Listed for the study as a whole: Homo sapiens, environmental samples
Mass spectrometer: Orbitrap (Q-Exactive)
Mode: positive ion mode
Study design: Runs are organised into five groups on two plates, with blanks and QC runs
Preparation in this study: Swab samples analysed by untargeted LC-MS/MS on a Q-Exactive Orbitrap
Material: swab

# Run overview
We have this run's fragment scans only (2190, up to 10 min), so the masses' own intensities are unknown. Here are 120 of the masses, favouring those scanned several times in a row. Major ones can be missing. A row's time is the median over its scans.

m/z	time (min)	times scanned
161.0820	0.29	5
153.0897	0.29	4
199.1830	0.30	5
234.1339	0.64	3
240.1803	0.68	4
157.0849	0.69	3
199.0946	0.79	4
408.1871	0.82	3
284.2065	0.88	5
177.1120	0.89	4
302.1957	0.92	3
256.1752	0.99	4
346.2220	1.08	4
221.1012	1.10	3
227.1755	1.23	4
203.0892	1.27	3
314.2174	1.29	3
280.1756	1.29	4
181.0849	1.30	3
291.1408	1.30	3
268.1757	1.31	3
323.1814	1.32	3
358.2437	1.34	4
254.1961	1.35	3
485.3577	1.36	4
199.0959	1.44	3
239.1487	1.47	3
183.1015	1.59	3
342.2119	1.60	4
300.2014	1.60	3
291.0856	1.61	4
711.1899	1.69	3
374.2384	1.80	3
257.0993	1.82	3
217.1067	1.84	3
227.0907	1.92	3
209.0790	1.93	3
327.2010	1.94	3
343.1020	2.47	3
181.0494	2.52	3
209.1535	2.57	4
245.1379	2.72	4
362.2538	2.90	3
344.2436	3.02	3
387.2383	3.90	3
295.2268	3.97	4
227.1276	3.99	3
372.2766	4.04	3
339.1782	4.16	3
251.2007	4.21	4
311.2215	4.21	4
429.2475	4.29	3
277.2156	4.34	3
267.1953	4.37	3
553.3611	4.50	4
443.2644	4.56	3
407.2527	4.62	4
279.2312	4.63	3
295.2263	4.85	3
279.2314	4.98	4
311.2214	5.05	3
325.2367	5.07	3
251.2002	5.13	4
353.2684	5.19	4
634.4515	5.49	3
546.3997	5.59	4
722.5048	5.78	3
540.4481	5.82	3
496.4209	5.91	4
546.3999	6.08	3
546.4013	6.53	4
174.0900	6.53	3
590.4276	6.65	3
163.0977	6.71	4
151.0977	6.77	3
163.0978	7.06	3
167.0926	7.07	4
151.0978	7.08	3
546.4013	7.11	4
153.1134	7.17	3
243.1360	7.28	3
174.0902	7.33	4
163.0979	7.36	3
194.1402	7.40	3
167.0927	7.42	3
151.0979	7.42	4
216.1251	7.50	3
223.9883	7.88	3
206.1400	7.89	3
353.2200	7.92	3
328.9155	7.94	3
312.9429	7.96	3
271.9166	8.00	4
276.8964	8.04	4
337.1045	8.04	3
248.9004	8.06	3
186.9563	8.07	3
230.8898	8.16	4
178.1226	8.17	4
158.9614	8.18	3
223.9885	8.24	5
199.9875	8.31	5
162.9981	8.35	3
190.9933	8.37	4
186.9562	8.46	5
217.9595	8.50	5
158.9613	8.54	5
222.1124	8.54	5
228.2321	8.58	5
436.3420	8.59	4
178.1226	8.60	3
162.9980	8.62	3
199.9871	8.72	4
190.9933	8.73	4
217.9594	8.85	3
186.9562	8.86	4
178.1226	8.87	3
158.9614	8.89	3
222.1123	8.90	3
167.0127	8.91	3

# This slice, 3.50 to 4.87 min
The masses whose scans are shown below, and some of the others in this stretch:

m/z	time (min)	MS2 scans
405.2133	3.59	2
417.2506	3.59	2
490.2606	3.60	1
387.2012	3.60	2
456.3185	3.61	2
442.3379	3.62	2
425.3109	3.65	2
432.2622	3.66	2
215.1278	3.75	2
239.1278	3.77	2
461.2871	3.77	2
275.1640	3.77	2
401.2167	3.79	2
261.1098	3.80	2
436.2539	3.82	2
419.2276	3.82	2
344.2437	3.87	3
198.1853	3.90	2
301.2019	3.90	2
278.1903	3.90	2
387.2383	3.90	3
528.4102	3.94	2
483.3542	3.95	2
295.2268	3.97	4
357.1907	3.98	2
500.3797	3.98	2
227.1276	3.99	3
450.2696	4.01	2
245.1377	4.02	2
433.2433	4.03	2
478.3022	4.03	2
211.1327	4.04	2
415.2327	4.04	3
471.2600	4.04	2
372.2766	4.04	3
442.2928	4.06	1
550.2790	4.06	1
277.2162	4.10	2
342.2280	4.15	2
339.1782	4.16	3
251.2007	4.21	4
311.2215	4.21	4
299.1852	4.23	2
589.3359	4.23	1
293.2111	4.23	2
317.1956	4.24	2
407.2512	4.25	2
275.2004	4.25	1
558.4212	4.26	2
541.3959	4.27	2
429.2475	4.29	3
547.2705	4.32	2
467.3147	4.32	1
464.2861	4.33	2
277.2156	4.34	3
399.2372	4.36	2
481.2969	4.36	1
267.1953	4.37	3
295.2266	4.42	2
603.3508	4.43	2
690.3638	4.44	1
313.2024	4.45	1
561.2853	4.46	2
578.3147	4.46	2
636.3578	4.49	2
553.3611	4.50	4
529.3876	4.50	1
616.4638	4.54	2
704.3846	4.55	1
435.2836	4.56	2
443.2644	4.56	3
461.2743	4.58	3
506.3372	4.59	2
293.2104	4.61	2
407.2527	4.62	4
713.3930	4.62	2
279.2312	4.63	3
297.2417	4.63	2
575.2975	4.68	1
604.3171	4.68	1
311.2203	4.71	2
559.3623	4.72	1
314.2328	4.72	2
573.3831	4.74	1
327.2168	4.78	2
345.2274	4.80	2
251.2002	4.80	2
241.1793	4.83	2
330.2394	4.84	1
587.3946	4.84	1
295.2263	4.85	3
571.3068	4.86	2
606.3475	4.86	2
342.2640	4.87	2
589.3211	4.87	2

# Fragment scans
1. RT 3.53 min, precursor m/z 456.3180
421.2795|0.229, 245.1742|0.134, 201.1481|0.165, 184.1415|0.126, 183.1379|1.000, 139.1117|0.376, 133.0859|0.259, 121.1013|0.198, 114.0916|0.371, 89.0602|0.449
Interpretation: The ion is C21H46NO9+.
Peak formulas, by exact mass:
- 89.0602 C4H9O2+
- 121.1013 C9H13+
- 139.1117 C9H15O+
- 183.1379 C11H19O2+
- 201.1481 C11H21O3+
- 245.1742 C13H25O4+
- 421.2795 C21H41O8+ (loss of H2O + NH3)

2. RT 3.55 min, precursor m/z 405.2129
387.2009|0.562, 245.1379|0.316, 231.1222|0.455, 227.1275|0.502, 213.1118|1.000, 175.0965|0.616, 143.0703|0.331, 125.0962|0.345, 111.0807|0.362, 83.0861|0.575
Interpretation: Ion formula probably C19H33O9+.
Peak formulas, by exact mass:
- 83.0861 C6H11+
- 111.0807 C7H11O+
- 125.0962 C8H13O+
- 143.0703 C7H11O3+
- 175.0965 C8H15O4+
- 213.1118 C11H17O4+
- 227.1275 C12H19O4+
- 231.1222 C11H19O5+
- 245.1379 C12H21O5+
- 387.2009 C19H31O8+ (loss of H2O)

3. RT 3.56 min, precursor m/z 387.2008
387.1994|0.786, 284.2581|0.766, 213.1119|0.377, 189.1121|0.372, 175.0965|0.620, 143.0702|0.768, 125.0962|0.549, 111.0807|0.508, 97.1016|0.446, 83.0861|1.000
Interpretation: Fragments with one fitting formula: 125.0962 C8H13O+, 111.0807 C7H11O+, 97.1016 C7H13+, 83.0861 C6H11+.

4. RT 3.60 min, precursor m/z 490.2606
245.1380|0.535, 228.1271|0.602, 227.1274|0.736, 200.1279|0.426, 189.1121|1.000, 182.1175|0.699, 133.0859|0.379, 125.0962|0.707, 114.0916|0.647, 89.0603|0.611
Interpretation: Fragments with one fitting formula: 125.0962 C8H13O+, 114.0916 C6H12NO+, 89.0603 C4H9O2+.

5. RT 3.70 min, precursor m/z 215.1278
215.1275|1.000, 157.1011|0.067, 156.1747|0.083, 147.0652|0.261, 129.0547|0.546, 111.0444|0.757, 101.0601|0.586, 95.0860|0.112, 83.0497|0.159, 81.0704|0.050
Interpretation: The ion is C11H19O4+. Possibly formed in the source.
Peak formulas, by exact mass:
- 81.0704 C6H9+
- 83.0497 C5H7O+
- 95.0860 C7H11+
- 101.0601 C5H9O2+
- 111.0444 C6H7O2+
- 129.0547 C6H9O3+ (loss of C5H10O)
- 147.0652 C6H11O4+ (loss of C5H8)
- 215.1275 C11H19O4+ (precursor)

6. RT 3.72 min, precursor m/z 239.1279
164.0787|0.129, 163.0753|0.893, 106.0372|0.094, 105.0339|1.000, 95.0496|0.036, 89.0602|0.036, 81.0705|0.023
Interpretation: Ion C13H19O4+, likely [M+H]+ of C13H18O4; structure open.
Peak formulas, by exact mass:
- 105.0339 C7H5O+
- 163.0753 C10H11O2+ (loss of C3H8O2)

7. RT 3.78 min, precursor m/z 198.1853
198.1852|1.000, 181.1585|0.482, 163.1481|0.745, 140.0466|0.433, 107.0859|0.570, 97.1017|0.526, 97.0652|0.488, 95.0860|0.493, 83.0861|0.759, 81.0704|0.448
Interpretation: The ion is C12H24NO+.
Peak formulas, by exact mass:
- 81.0704 C6H9+
- 83.0861 C6H11+
- 95.0860 C7H11+
- 97.0652 C6H9O+
- 97.1017 C7H13+
- 107.0859 C8H11+
- 163.1481 C12H19+ (loss of H2O + NH3)
- 181.1585 C12H21O+ (loss of NH3)
- 198.1852 C12H24NO+ (precursor)

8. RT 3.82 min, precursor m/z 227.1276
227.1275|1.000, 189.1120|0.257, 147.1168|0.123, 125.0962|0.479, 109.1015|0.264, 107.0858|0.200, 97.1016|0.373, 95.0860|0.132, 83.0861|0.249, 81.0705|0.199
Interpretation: The ion is C12H19O4+. Possibly formed in the source.
Peak formulas, by exact mass:
- 81.0705 C6H9+
- 83.0861 C6H11+
- 95.0860 C7H11+
- 97.1016 C7H13+
- 107.0858 C8H11+
- 109.1015 C8H13+
- 125.0962 C8H13O+
- 147.1168 C11H15+ (loss of CH4O4)
- 189.1120 C9H17O4+ (loss of C3H2)
- 227.1275 C12H19O4+ (precursor)

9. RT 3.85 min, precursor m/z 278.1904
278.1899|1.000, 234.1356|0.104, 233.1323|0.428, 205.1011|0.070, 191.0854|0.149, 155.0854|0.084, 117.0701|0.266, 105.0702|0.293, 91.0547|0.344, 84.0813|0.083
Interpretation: The ion is C20H24N+.
Peak formulas, by exact mass:
- 84.0813 C5H10N+
- 91.0547 C7H7+
- 105.0702 C8H9+
- 117.0701 C9H9+
- 155.0854 C12H11+
- 191.0854 C15H11+ (loss of C5H13N)
- 205.1011 C16H13+ (loss of C4H11N)
- 233.1323 C18H17+ (loss of C2H7N)
- 278.1899 C20H24N+ (precursor)

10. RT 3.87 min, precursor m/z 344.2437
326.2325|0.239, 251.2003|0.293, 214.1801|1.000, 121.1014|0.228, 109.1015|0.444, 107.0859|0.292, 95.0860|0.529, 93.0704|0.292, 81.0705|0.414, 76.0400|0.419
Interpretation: Ion formula probably C18H34NO5+. This ion alone may not settle the call.
Peak formulas, by exact mass:
- 76.0400 C2H6NO2+
- 81.0705 C6H9+
- 93.0704 C7H9+
- 95.0860 C7H11+
- 107.0859 C8H11+
- 109.1015 C8H13+
- 121.1014 C9H13+
- 214.1801 C12H24NO2+
- 251.2003 C16H27O2+ (loss of C2H7NO3)
- 326.2325 C18H32NO4+ (loss of H2O)

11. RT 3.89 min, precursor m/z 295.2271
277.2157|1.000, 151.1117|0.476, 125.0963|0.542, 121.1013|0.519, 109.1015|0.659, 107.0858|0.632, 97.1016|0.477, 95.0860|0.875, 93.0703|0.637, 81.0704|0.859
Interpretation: The ion is C18H31O3+.
Peak formulas, by exact mass:
- 81.0704 C6H9+
- 93.0703 C7H9+
- 95.0860 C7H11+
- 97.1016 C7H13+
- 107.0858 C8H11+
- 109.1015 C8H13+
- 121.1013 C9H13+
- 125.0963 C8H13O+
- 151.1117 C10H15O+
- 277.2157 C18H29O2+ (loss of H2O)

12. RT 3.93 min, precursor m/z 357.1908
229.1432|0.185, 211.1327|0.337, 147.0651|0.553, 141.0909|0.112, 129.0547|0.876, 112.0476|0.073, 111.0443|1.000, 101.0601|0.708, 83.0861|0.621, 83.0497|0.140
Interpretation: The ion is C18H29O7+.
Peak formulas, by exact mass:
- 83.0497 C5H7O+
- 83.0861 C6H11+
- 101.0601 C5H9O2+
- 111.0443 C6H7O2+
- 129.0547 C6H9O3+
- 141.0909 C8H13O2+
- 147.0651 C6H11O4+
- 211.1327 C12H19O3+
- 229.1432 C12H21O4+

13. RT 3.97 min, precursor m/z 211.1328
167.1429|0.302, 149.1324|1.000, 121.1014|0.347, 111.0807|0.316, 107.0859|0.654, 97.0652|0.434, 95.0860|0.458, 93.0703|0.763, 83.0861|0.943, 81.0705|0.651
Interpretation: The ion is C12H19O3+.
Peak formulas, by exact mass:
- 81.0705 C6H9+
- 83.0861 C6H11+
- 93.0703 C7H9+
- 95.0860 C7H11+
- 97.0652 C6H9O+
- 107.0859 C8H11+
- 111.0807 C7H11O+
- 121.1014 C9H13+ (loss of C3H6O3)
- 149.1324 C11H17+ (loss of CH2O3)
- 167.1429 C11H19O+ (loss of CO2)

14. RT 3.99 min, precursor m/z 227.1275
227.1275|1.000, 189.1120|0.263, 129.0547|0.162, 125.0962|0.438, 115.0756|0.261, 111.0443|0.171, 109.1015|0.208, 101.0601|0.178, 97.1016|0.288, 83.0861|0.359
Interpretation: The ion is C12H19O4+. Possibly formed in the source.
Peak formulas, by exact mass:
- 83.0861 C6H11+
- 97.1016 C7H13+
- 101.0601 C5H9O2+
- 109.1015 C8H13+
- 111.0443 C6H7O2+
- 115.0756 C6H11O2+
- 125.0962 C8H13O+
- 129.0547 C6H9O3+ (loss of C6H10O)
- 189.1120 C9H17O4+ (loss of C3H2)
- 227.1275 C12H19O4+ (precursor)

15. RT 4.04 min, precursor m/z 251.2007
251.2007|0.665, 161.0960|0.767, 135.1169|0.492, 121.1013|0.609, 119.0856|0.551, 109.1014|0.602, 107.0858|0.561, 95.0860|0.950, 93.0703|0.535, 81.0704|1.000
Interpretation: The ion is C16H27O2+.
Peak formulas, by exact mass:
- 81.0704 C6H9+
- 93.0703 C7H9+
- 95.0860 C7H11+
- 107.0858 C8H11+
- 109.1014 C8H13+
- 119.0856 C9H11+
- 121.1013 C9H13+
- 135.1169 C10H15+
- 251.2007 C16H27O2+ (precursor)

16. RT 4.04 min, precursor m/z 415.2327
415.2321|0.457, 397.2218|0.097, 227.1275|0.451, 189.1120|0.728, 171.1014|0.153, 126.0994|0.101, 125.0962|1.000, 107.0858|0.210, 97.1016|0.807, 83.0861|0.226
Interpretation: The ion is C21H35O8+.
Peak formulas, by exact mass:
- 83.0861 C6H11+
- 97.1016 C7H13+
- 107.0858 C8H11+
- 125.0962 C8H13O+
- 171.1014 C9H15O3+
- 189.1120 C9H17O4+
- 227.1275 C12H19O4+
- 397.2218 C21H33O7+ (loss of H2O)
- 415.2321 C21H35O8+ (precursor)

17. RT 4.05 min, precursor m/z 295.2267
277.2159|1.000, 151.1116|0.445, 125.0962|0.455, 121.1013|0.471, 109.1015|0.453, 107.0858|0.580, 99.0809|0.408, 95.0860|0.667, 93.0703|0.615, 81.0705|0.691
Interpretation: Tentative: FA 18:3;O (C18H30O3, [M+H]+).
Peak formulas, by exact mass:
- 81.0705 C6H9+
- 93.0703 C7H9+
- 95.0860 C7H11+
- 99.0809 C6H11O+
- 107.0858 C8H11+
- 109.1015 C8H13+
- 121.1013 C9H13+
- 125.0962 C8H13O+
- 151.1116 C10H15O+
- 277.2159 C18H29O2+ (loss of H2O)

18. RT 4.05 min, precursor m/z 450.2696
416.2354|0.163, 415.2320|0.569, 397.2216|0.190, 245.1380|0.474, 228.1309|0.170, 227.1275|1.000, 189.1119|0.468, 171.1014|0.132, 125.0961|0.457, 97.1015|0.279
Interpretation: Ion formula probably C21H40NO9+.
Peak formulas, by exact mass:
- 97.1015 C7H13+
- 125.0961 C8H13O+
- 171.1014 C9H15O3+
- 189.1119 C9H17O4+
- 227.1275 C12H19O4+
- 245.1380 C12H21O5+
- 397.2216 C21H33O7+ (loss of 2 H2O + NH3)
- 415.2320 C21H35O8+ (loss of H2O + NH3)

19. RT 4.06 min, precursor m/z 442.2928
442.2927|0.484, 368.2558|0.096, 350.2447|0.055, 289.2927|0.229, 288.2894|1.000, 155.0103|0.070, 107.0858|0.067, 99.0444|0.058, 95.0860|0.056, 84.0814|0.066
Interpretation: Fragments with one fitting formula: 107.0858 C8H11+, 99.0444 C5H7O2+, 95.0860 C7H11+, 84.0814 C5H10N+. Formula candidates: C20H45NO7P+, score 0.17.

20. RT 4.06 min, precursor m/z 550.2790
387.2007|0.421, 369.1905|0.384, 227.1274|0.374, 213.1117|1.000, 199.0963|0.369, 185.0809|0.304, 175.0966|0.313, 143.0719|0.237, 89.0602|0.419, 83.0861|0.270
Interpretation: Fragments with one fitting formula: 89.0602 C4H9O2+, 83.0861 C6H11+.

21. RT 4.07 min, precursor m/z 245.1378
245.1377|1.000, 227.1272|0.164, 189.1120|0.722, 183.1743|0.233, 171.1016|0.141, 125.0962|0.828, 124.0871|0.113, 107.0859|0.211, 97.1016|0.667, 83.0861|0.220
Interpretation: The ion is C12H21O5+.
Peak formulas, by exact mass:
- 83.0861 C6H11+
- 97.1016 C7H13+
- 107.0859 C8H11+
- 125.0962 C8H13O+
- 171.1016 C9H15O3+ (loss of C3H6O2)
- 189.1120 C9H17O4+ (loss of C3H4O)
- 227.1272 C12H19O4+ (loss of H2O)
- 245.1377 C12H21O5+ (precursor)

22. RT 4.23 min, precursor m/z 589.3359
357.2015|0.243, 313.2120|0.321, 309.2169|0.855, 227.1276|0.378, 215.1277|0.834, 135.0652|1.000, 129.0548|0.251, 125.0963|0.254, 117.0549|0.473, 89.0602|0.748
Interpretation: Fragments with one fitting formula: 129.0548 C6H9O3+, 125.0963 C8H13O+, 117.0549 C5H9O3+, 89.0602 C4H9O2+.

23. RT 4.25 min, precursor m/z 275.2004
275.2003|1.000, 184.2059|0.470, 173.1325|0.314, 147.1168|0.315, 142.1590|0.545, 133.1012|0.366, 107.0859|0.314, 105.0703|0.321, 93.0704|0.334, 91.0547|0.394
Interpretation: The ion is C18H27O2+.
Peak formulas, by exact mass:
- 91.0547 C7H7+
- 93.0704 C7H9+
- 105.0703 C8H9+
- 107.0859 C8H11+
- 147.1168 C11H15+
- 173.1325 C13H17+
- 275.2003 C18H27O2+ (precursor)

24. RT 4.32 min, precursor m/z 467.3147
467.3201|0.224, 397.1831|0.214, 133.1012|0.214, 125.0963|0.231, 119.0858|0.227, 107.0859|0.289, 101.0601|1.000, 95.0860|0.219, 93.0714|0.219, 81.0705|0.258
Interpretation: Ion formula probably C30H43O4+. The call may need more than this one scan.
Peak formulas, by exact mass:
- 81.0705 C6H9+
- 95.0860 C7H11+
- 101.0601 C5H9O2+
- 107.0859 C8H11+
- 119.0858 C9H11+
- 125.0963 C8H13O+
- 467.3201 C30H43O4+ (precursor)

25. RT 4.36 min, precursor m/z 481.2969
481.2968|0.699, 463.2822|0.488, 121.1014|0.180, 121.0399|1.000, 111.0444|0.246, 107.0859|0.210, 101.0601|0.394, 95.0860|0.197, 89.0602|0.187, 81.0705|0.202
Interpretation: Fragments with one fitting formula: 121.1014 C9H13+, 111.0444 C6H7O2+, 107.0859 C8H11+, 101.0601 C5H9O2+, 95.0860 C7H11+, 89.0602 C4H9O2+, 81.0705 C6H9+.

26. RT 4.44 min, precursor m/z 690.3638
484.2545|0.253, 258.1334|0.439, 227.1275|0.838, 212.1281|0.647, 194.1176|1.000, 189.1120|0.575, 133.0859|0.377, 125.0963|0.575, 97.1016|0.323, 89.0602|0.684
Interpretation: Fragments with one fitting formula: 125.0963 C8H13O+, 97.1016 C7H13+, 89.0602 C4H9O2+. Formula candidates: C40H52NO9+, score 0.39.

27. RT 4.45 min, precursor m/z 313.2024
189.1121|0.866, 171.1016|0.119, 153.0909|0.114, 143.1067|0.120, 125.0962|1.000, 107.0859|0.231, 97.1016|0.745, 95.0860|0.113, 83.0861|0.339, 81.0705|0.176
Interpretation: Ion formula probably C17H29O5+. A better scan would help confirm this.
Peak formulas, by exact mass:
- 81.0705 C6H9+
- 83.0861 C6H11+
- 95.0860 C7H11+
- 97.1016 C7H13+
- 107.0859 C8H11+
- 125.0962 C8H13O+
- 143.1067 C8H15O2+
- 153.0909 C9H13O2+
- 171.1016 C9H15O3+
- 189.1121 C9H17O4+

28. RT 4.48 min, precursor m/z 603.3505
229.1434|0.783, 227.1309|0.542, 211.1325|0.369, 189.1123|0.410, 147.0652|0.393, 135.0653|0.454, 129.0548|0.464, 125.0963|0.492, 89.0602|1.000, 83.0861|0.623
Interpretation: Fragments with one fitting formula: 129.0548 C6H9O3+, 125.0963 C8H13O+, 89.0602 C4H9O2+, 83.0861 C6H11+.

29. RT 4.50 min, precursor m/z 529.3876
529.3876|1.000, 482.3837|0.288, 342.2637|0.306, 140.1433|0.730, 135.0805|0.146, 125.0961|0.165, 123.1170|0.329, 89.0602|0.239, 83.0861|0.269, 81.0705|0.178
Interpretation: Fragments with one fitting formula: 140.1433 C9H18N+, 135.0805 C9H11O+, 125.0961 C8H13O+, 123.1170 C9H15+, 89.0602 C4H9O2+, 83.0861 C6H11+, 81.0705 C6H9+.

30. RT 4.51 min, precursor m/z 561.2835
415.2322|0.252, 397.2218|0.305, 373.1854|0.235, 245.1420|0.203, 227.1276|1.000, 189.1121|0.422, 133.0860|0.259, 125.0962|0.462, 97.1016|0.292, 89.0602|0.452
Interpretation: Fragments with one fitting formula: 125.0962 C8H13O+, 97.1016 C7H13+, 89.0602 C4H9O2+.

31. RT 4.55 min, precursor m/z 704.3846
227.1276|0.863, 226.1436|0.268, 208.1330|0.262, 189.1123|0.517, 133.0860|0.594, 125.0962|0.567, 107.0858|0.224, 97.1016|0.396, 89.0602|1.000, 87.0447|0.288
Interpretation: Ion formula probably C34H58NO14+.
Peak formulas, by exact mass:
- 87.0447 C4H7O2+
- 89.0602 C4H9O2+
- 97.1016 C7H13+
- 107.0858 C8H11+
- 125.0962 C8H13O+
- 189.1123 C9H17O4+
- 208.1330 C12H18NO2+
- 226.1436 C12H20NO3+
- 227.1276 C12H19O4+

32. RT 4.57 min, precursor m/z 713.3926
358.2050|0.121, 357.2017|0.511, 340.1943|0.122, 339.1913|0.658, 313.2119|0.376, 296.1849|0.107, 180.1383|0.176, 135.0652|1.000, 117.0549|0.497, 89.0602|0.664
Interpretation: Possibly a dimer of the ion at 357.2017. Fragments with one fitting formula: 117.0549 C5H9O3+, 89.0602 C4H9O2+.

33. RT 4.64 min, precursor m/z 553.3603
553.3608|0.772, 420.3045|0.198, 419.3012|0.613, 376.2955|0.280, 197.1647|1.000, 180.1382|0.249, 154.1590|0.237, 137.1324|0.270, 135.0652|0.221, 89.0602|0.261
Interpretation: Fragments with one fitting formula: 154.1590 C10H20N+, 137.1324 C10H17+, 89.0602 C4H9O2+. Formula candidates: C28H49N4O7+, score 0.20.

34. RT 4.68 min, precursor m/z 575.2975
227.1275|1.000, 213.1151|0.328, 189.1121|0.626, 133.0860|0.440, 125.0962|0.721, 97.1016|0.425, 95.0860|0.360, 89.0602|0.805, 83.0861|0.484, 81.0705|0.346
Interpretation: Fragments with one fitting formula: 125.0962 C8H13O+, 97.1016 C7H13+, 95.0860 C7H11+, 89.0602 C4H9O2+, 83.0861 C6H11+, 81.0705 C6H9+.

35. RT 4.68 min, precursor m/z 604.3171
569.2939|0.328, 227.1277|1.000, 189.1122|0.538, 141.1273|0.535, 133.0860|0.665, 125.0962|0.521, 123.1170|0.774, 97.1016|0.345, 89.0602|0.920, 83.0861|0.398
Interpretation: Formula candidates: C25H50NO15+, score 0.64. The first would be C25H46O15 as [M+NH4]+. Under C25H50NO15+: assigned ions: 227.1277 C12H19O4+, 189.1122 C9H17O4+, 141.1273 C9H17O+, 125.0962 C8H13O+, 123.1170 C9H15+, 97.1016 C7H13+, 89.0602 C4H9O2+, 83.0861 C6H11+.

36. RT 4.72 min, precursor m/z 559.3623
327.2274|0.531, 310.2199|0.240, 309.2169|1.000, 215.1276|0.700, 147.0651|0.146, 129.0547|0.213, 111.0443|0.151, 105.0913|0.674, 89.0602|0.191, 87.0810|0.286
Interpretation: Fragments with one fitting formula: 129.0547 C6H9O3+, 111.0443 C6H7O2+, 105.0913 C5H13O2+, 89.0602 C4H9O2+, 87.0810 C5H11O+.

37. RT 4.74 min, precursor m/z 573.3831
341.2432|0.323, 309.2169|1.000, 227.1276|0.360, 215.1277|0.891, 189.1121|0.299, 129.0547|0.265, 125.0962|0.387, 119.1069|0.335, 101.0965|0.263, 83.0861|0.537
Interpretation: Fragments with one fitting formula: 129.0547 C6H9O3+, 125.0962 C8H13O+, 119.1069 C6H15O2+, 101.0965 C6H13O+, 83.0861 C6H11+.

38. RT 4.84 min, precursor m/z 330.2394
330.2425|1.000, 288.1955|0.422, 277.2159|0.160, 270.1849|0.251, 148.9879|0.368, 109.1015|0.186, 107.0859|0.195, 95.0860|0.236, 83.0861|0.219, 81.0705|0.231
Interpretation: Fragments with one fitting formula: 109.1015 C8H13+, 107.0859 C8H11+, 95.0860 C7H11+, 83.0861 C6H11+, 81.0705 C6H9+.

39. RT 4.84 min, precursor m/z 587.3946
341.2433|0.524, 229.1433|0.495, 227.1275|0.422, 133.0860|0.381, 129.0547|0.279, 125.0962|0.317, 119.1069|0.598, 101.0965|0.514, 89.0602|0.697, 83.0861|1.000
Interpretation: Formula candidates: C35H55O7+, score 0.84. Under C35H55O7+: assigned product ions: 229.1433 C12H21O4+, 227.1275 C12H19O4+, 129.0547 C6H9O3+, 125.0962 C8H13O+, 119.1069 C6H15O2+, 101.0965 C6H13O+, 83.0861 C6H11+.

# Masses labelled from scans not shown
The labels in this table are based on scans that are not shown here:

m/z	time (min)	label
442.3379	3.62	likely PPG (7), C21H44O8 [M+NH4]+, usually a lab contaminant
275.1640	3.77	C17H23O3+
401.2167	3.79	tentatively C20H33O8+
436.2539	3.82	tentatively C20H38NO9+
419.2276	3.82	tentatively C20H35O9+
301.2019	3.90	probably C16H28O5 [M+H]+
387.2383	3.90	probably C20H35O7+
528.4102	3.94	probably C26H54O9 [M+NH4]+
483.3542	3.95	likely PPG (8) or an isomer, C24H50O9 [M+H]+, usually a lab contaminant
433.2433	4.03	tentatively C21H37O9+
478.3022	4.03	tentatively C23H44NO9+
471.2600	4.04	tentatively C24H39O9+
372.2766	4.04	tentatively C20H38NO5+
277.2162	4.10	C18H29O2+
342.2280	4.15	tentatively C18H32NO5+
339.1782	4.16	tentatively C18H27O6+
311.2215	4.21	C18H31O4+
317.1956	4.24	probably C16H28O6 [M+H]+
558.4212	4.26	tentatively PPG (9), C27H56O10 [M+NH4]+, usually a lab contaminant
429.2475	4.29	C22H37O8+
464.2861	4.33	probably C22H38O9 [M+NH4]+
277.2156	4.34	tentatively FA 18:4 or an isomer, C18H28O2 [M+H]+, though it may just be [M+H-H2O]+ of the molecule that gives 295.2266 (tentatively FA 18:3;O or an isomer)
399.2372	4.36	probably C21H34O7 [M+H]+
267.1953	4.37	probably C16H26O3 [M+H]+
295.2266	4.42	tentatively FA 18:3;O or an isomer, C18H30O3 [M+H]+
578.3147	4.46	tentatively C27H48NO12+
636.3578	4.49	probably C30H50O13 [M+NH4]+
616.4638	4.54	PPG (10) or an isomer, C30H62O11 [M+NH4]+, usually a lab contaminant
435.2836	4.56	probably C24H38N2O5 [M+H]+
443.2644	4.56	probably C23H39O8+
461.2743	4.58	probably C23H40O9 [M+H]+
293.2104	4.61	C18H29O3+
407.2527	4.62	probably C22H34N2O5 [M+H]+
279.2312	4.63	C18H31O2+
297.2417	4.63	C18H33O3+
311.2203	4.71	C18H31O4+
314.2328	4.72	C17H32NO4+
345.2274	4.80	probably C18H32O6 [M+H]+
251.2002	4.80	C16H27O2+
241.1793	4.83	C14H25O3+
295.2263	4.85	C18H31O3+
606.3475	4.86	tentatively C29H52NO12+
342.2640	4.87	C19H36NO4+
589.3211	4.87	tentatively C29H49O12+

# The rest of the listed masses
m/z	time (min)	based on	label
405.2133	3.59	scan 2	tentatively C19H33O9+
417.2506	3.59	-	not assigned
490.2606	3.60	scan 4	not assigned
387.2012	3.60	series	probably an ethoxylated polymer, in a series 44.026 Da apart in neutral mass
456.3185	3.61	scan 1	C21H46NO9+
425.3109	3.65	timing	probably [M+H]+ of the molecule that gives 442.3379 (likely PPG (7)), usually a lab contaminant
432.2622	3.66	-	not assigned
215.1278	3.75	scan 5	C11H19O4+
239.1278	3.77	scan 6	probably C13H18O4 [M+H]+
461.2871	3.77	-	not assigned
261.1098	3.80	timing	probably [M+Na]+ of the molecule that gives 239.1278 (C13H18O4)
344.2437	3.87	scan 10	tentatively C18H34NO5+
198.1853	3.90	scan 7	C12H24NO+
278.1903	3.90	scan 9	C20H24N+
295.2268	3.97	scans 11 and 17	tentatively FA 18:3;O or an isomer, C18H30O3 [M+H]+
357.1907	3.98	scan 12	C18H29O7+
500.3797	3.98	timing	probably [M+NH4]+ of the molecule that gives 483.3542 (likely PPG (8) or an isomer), usually a lab contaminant
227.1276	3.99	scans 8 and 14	C12H19O4+
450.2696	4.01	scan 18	tentatively C21H40NO9+
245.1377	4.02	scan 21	C12H21O5+
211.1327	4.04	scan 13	C12H19O3+
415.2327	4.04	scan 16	C21H35O8+
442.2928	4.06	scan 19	not assigned
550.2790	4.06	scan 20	not assigned
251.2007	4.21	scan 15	C16H27O2+
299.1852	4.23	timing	probably [M+H-H2O]+ of the molecule that gives 317.1956 (C16H28O6)
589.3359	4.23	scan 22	not assigned
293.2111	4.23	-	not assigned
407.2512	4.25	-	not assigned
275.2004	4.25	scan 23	C18H27O2+
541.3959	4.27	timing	probably [M+H]+ of the molecule that gives 558.4212 (tentatively PPG (9)), usually a lab contaminant
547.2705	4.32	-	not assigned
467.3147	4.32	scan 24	tentatively C30H43O4+
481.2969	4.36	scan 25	not assigned
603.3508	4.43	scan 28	not assigned
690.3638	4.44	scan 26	not assigned
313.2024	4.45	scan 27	tentatively C17H29O5+
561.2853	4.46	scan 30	not assigned
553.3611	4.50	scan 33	not assigned
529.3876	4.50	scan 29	not assigned
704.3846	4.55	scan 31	tentatively C34H58NO14+
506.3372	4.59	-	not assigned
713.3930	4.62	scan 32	not assigned
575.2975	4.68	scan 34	not assigned
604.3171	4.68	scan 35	not assigned
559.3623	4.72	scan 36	not assigned
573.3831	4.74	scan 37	not assigned
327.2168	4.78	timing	probably [M+H-H2O]+ of the molecule that gives 345.2274 (C18H32O6)
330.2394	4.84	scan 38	not assigned
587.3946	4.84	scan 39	not assigned
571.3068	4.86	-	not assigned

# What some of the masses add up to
- At 3.62 min, 2 masses probably come from one molecule, likely PPG (7) (C21H44O8), usually a lab contaminant: 442.3379 [M+NH4]+ and 425.3109 [M+H]+.
- At 3.77 min, 2 masses probably come from one molecule, C13H18O4: 239.1278 [M+H]+ and 261.1098 [M+Na]+.
- At 3.95 min, 2 masses probably come from one molecule, likely PPG (8) or an isomer (C24H50O9), usually a lab contaminant: 483.3542 [M+H]+ and 500.3797 [M+NH4]+.
- At 4.24 min, 2 masses probably come from one molecule, C16H28O6: 317.1956 [M+H]+ and 299.1852 [M+H-H2O]+.
- At 4.26 min, 2 masses probably come from one molecule, tentatively PPG (9) (C27H56O10), usually a lab contaminant: 558.4212 [M+NH4]+ and 541.3959 [M+H]+.
- At 4.80 min, 2 masses probably come from one molecule, C18H32O6: 345.2274 [M+H]+ and 327.2168 [M+H-H2O]+.